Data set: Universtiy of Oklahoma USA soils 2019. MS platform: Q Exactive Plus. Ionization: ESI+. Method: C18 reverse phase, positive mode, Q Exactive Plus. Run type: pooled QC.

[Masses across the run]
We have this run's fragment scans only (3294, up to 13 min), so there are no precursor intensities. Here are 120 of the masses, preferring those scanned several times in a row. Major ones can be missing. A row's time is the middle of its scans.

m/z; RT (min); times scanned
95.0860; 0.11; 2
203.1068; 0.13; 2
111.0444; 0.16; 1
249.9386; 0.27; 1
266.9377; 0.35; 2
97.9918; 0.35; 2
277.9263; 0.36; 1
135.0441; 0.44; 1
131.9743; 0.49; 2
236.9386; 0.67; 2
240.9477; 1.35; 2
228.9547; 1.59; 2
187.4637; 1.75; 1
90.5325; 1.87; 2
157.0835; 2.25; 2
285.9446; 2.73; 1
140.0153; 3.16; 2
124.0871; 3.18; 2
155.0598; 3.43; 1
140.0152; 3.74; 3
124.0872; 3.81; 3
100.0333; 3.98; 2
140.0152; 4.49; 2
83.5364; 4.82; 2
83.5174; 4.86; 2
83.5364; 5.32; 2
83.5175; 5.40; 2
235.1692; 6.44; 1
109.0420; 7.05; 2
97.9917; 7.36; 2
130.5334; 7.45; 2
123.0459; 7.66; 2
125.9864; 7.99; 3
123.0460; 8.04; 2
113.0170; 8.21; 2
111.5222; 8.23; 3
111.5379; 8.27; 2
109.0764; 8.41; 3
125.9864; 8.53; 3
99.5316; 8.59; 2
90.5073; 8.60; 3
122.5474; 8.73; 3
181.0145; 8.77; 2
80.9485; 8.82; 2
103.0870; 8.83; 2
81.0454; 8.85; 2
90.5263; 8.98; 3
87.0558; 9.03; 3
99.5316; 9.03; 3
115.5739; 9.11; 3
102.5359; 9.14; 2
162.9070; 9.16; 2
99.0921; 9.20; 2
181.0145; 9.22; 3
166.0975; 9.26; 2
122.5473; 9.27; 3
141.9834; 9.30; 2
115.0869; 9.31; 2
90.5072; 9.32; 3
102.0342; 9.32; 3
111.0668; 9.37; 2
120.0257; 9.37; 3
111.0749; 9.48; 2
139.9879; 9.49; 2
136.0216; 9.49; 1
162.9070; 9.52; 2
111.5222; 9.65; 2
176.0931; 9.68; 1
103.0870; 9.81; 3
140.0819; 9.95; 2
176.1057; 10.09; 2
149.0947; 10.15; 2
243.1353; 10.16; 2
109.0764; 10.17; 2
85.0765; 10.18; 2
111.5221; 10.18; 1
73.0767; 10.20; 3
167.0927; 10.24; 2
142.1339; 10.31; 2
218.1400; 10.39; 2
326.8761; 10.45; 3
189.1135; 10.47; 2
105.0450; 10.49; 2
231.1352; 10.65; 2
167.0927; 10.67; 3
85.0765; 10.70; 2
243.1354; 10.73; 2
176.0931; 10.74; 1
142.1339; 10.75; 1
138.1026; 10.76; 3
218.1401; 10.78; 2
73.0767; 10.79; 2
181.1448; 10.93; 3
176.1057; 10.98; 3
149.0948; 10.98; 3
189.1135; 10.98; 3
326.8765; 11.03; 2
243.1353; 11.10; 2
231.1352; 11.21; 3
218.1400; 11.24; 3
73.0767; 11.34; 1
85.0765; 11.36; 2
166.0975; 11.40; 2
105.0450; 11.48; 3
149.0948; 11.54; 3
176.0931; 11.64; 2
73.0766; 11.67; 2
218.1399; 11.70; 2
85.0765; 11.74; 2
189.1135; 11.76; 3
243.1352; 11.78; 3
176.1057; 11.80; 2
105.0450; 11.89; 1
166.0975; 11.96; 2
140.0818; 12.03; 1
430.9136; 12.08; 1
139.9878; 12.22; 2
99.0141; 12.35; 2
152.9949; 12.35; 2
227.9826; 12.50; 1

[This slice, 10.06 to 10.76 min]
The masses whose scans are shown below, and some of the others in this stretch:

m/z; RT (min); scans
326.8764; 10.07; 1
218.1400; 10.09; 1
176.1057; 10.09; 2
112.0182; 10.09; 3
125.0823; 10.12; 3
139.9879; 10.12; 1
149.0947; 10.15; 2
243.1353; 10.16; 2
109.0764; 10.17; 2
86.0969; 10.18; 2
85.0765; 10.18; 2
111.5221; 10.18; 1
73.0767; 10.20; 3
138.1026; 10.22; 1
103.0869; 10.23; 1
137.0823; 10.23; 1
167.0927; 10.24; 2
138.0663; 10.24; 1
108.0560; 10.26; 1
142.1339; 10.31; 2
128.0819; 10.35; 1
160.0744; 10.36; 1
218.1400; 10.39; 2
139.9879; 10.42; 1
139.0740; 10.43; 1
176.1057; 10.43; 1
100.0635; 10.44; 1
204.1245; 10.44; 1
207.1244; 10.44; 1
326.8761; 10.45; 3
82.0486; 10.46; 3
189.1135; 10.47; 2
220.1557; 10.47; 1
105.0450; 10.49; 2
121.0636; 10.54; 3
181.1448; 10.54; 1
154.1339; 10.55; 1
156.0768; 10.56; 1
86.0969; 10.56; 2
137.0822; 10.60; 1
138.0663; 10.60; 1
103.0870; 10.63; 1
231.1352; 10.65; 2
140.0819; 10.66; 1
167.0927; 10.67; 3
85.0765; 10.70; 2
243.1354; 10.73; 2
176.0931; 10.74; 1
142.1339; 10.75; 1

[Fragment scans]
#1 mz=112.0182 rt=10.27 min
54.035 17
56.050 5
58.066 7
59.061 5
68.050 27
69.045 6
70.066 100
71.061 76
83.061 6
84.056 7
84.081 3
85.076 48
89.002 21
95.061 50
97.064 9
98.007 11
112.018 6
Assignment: No annotation.

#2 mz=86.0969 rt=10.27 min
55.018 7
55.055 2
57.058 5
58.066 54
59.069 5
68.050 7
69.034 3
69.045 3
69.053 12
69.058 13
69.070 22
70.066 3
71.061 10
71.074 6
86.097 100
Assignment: C5H12N+; most likely C5H11N as [M+H]+. No structure assigned. (p = 0.78).
Peak assignments: m/z 55.055 C4H7+; m/z 58.066 C3H8N+; m/z 69.070 C5H9+; m/z 70.066 C4H8N+; m/z 86.097 precursor

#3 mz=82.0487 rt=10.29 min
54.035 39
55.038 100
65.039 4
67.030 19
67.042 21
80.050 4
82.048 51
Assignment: Losses from the precursor: HCN to 55.038.

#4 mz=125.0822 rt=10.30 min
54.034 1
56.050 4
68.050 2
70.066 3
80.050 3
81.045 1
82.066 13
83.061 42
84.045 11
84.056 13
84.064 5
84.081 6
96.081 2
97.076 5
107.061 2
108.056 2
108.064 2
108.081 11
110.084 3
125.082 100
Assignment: Fragments with one fitting formula: 108.081 C7H10N+, 97.076 C5H9N2+, 84.081 C5H10N+, 84.045 C4H6NO+, 83.061 C4H7N2+, 82.066 C5H8N+, 80.050 C5H6N+, 70.066 C4H8N+, 56.050 C3H6N+. Tentative formulas, best first: C5H9N4+ 0.44.

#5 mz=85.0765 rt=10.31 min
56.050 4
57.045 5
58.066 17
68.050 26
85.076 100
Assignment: C4H9N2+; most likely C4H8N2 as [M+H]+. No structure assigned. (p = 0.71).
Chance of each structure for C4H8N2 [M+H]+: 6% 4-aminobutanenitrile, N#CCCCN; 4% 2-methylpropane-1,3-diimine, CC(C=N)C=N; 90% something else
Peak assignments: m/z 56.050 C3H6N+; m/z 57.045 C2H5N2+; m/z 58.066 C3H8N+; m/z 68.050 C4H6N+; m/z 85.076 precursor

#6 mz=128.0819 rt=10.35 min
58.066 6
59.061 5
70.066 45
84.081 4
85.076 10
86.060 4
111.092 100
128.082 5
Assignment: Tentative composition C5H10N3O+. Much of the strong signal is not assigned to this ion.

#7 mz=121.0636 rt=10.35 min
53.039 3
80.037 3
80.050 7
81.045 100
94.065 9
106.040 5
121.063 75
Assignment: Fragments with one fitting formula: 106.040 C5H4N3+, 81.045 C4H5N2+, 80.050 C5H6N+.

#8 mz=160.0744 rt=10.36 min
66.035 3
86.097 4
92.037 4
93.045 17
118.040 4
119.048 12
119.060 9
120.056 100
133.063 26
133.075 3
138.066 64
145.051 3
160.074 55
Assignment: Losses from the precursor: HCN to 133.063. Fragments with one fitting formula: 120.056 C6H6N3+, 119.060 C7H7N2+, 93.045 C5H5N2+.

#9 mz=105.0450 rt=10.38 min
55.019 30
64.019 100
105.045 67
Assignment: Tentative composition C6H5N2+. This scan alone may not settle the call. (p = 0.89).
Peak assignments: m/z 64.019 C4H2N+; m/z 105.045 precursor

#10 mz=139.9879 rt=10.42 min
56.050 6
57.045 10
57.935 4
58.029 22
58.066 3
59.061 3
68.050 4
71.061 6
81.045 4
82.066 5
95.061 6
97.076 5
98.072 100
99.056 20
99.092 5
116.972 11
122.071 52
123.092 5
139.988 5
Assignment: Not annotated.

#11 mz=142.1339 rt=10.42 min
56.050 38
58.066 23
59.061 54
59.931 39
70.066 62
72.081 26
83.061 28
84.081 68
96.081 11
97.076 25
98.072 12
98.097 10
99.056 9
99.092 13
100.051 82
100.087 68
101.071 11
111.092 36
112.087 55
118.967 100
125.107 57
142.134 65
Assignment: Composition C7H16N3+; not identified further. (p = 0.99).
Peak assignments: m/z 56.050 C3H6N+; m/z 58.066 C3H8N+; m/z 59.061 C2H7N2+; m/z 70.066 C4H8N+; m/z 72.081 C4H10N+; m/z 83.061 C4H7N2+; m/z 84.081 C5H10N+; m/z 96.081 C6H10N+; m/z 97.076 C5H9N2+; m/z 98.072 C4H8N3+; m/z 98.097 C6H12N+; m/z 99.092 C5H11N2+; m/z 100.087 C4H10N3+; m/z 111.092 C6H11N2+; m/z 112.087 C5H10N3+; m/z 125.107 C7H13N2+; m/z 142.134 precursor

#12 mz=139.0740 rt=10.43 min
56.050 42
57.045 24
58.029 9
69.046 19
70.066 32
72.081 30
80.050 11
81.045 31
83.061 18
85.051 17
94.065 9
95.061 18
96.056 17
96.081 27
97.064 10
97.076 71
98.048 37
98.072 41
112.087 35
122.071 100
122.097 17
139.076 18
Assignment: Fragments with one fitting formula: 122.071 C6H8N3+, 97.076 C5H9N2+, 95.061 C5H7N2+, 94.065 C6H8N+, 83.061 C4H7N2+, 81.045 C4H5N2+, 80.050 C5H6N+, 72.081 C4H10N+, 70.066 C4H8N+, 69.046 C3H5N2+.

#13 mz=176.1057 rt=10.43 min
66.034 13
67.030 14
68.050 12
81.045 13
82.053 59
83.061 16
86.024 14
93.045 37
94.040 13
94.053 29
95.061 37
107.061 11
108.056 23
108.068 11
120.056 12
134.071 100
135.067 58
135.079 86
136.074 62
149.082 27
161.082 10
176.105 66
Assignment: Fragments with one fitting formula: 134.071 C7H8N3+, 120.056 C6H6N3+, 108.056 C5H6N3+, 107.061 C6H7N2+, 68.050 C4H6N+, 66.034 C4H4N+.

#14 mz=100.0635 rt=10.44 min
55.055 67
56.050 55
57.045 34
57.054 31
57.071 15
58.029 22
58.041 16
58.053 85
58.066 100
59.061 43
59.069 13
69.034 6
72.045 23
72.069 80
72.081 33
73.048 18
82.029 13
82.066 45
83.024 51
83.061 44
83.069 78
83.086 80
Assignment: Losses from the precursor: CO to 72.069, C2H2O to 58.053. Fragments with one fitting formula: 83.061 C4H7N2+, 72.045 C3H6NO+, 69.034 C4H5O+, 59.061 C2H7N2+, 58.066 C3H8N+, 58.029 C2H4NO+, 57.045 C2H5N2+, 56.050 C3H6N+, 55.055 C4H7+.

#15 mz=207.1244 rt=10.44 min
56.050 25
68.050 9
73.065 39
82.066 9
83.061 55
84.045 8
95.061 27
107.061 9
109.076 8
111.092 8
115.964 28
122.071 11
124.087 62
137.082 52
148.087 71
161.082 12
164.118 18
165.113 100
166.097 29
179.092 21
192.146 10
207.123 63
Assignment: C10H15N4O+; most likely C10H14N4O as [M+H]+. No structure assigned. This scan alone may not settle the call. (p = 0.75).
Peak assignments: m/z 56.050 C3H6N+; m/z 68.050 C4H6N+; m/z 73.065 C4H9O+; m/z 82.066 C5H8N+; m/z 83.061 C4H7N2+; m/z 84.045 C4H6NO+; m/z 95.061 C5H7N2+; m/z 107.061 C6H7N2+; m/z 109.076 C6H9N2+; m/z 111.092 C6H11N2+; m/z 122.071 C6H8N3+; m/z 124.087 C6H10N3+; m/z 137.082 C6H9N4+; m/z 148.087 C8H10N3+; m/z 161.082 C8H9N4+; m/z 164.118 C9H14N3+; m/z 165.113 C8H13N4+; m/z 166.097 C8H12N3O+; m/z 179.092 C8H11N4O+; m/z 207.123 precursor

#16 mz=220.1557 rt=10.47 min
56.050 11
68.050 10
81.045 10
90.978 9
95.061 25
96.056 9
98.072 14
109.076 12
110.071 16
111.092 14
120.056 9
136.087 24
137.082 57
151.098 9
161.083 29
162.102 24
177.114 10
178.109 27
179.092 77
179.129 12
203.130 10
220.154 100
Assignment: Losses from the precursor: NH3 to 203.130, C3H6 to 178.109, C3H9N to 161.083. Fragments with one fitting formula: 162.102 C9H12N3+, 161.083 C8H9N4+, 136.087 C7H10N3+, 111.092 C6H11N2+, 110.071 C5H8N3+, 109.076 C6H9N2+, 95.061 C5H7N2+, 81.045 C4H5N2+, 56.050 C3H6N+.

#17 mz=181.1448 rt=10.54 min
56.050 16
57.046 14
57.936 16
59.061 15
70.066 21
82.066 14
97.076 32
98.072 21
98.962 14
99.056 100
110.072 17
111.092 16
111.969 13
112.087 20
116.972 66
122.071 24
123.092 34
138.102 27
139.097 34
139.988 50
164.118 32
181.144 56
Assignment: Tentative composition C9H17N4+. (p = 0.68).
Peak assignments: m/z 56.050 C3H6N+; m/z 57.046 C2H5N2+; m/z 59.061 C2H7N2+; m/z 70.066 C4H8N+; m/z 82.066 C5H8N+; m/z 97.076 C5H9N2+; m/z 98.072 C4H8N3+; m/z 110.072 C5H8N3+; m/z 111.092 C6H11N2+; m/z 112.087 C5H10N3+; m/z 122.071 C6H8N3+; m/z 123.092 C7H11N2+; m/z 138.102 C7H12N3+; m/z 139.097 C6H11N4+; m/z 164.118 C9H14N3+; m/z 181.144 precursor

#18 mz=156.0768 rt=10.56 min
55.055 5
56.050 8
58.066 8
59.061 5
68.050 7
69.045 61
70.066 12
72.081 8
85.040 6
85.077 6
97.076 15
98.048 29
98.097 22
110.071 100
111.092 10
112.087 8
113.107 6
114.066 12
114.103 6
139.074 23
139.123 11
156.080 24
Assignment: C6H10N3O2+; most likely C6H9N3O2 as [M+H]+. No structure assigned. (p = 0.86).
Chance of each structure for C6H9N3O2 [M+H]+: 13% histidine, NC(Cc1c[nH]cn1)C(=O)O; 7% 3-(1-Pyrazolyl)-alanine, NC(Cn1cccn1)C(=O)O; 7% 2-(pyrazol-1-ylamino)propanoic acid, CC(Nn1cccn1)C(=O)O; 73% something else
Peak assignments: m/z 55.055 C4H7+; m/z 56.050 C3H6N+; m/z 58.066 C3H8N+; m/z 59.061 C2H7N2+; m/z 68.050 C4H6N+; m/z 69.045 C3H5N2+; m/z 70.066 C4H8N+; m/z 72.081 C4H10N+; m/z 85.040 C3H5N2O+; m/z 85.077 C4H9N2+; m/z 97.076 C5H9N2+; m/z 110.071 C5H8N3+; m/z 112.087 C5H10N3+; m/z 114.066 C4H8N3O+; m/z 139.074 C6H9N3O+•

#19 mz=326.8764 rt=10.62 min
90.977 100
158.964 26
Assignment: Likely salt cluster ion: C2H4O4Cl2F3Na3K+. (p = 0.95)

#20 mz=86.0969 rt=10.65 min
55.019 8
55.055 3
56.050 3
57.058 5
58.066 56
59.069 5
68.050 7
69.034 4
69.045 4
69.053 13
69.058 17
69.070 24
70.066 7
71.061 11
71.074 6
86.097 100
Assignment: C5H12N+; most likely C5H11N as [M+H]+. No structure assigned. (p = 0.78). Likely class: Organonitrogen compounds.
Chance of each structure for C5H11N [M+H]+: 6% pentan-3-imine, CCC(=N)CC; 4% pentan-2-imine, CCCC(C)=N; 90% something else
Peak assignments: m/z 55.055 C4H7+; m/z 56.050 C3H6N+; m/z 58.066 C3H8N+; m/z 69.070 C5H9+; m/z 70.066 C4H8N+; m/z 86.097 precursor

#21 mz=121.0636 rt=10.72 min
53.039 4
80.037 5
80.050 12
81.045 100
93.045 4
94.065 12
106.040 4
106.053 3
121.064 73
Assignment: Fragments with one fitting formula: 81.045 C4H5N2+, 80.050 C5H6N+.

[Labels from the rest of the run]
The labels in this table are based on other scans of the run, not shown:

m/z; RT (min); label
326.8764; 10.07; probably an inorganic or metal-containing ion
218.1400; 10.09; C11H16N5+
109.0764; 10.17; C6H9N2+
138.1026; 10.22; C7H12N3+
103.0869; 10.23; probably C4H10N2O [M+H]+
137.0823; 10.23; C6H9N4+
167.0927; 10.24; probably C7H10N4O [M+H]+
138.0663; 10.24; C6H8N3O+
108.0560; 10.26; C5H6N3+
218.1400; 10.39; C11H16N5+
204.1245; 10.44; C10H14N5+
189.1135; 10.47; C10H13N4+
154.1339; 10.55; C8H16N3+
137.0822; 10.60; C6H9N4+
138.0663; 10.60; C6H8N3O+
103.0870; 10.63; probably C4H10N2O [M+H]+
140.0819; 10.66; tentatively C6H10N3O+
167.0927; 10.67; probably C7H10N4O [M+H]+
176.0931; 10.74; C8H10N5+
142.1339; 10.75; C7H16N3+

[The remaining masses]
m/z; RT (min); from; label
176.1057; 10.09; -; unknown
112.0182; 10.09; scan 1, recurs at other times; unknown (perhaps background, or a peak's tail)
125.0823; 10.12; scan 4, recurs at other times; unknown (perhaps background, or a peak's tail)
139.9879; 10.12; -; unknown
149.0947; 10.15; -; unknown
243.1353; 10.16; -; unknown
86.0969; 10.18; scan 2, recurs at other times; probably C5H11N [M+H]+ (perhaps background, or a peak's tail)
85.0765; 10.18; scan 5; probably C4H8N2 [M+H]+
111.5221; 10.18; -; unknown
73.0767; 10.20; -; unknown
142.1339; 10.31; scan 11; C7H16N3+
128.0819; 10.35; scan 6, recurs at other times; tentatively C5H10N3O+ (the spectrum may be mixed) (perhaps background, or a peak's tail)
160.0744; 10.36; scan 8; unknown
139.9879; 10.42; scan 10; unknown
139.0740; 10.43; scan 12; unknown
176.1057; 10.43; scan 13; unknown
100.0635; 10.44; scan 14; unknown
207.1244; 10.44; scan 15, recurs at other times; probably C10H14N4O [M+H]+ (perhaps background, or a peak's tail)
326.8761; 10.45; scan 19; probably a salt cluster ion
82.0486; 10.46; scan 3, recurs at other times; unknown (perhaps background, or a peak's tail)
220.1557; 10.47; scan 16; unknown
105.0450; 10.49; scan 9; tentatively C6H5N2+
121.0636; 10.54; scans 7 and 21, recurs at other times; unknown (perhaps background, or a peak's tail)
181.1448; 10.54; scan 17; tentatively C9H17N4+
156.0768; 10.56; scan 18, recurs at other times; probably C6H9N3O2 [M+H]+ (perhaps background, or a peak's tail)
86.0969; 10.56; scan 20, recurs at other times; probably C5H11N [M+H]+ (perhaps background, or a peak's tail)
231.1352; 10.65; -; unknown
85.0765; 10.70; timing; probably [M+H-H2O]+ of the molecule that gives 103.0870 (C4H10N2O)
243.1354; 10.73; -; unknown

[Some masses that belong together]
- At 10.63 min, 2 masses probably come from one molecule, C4H10N2O: 103.0870 [M+H]+ and 85.0765 [M+H-H2O]+.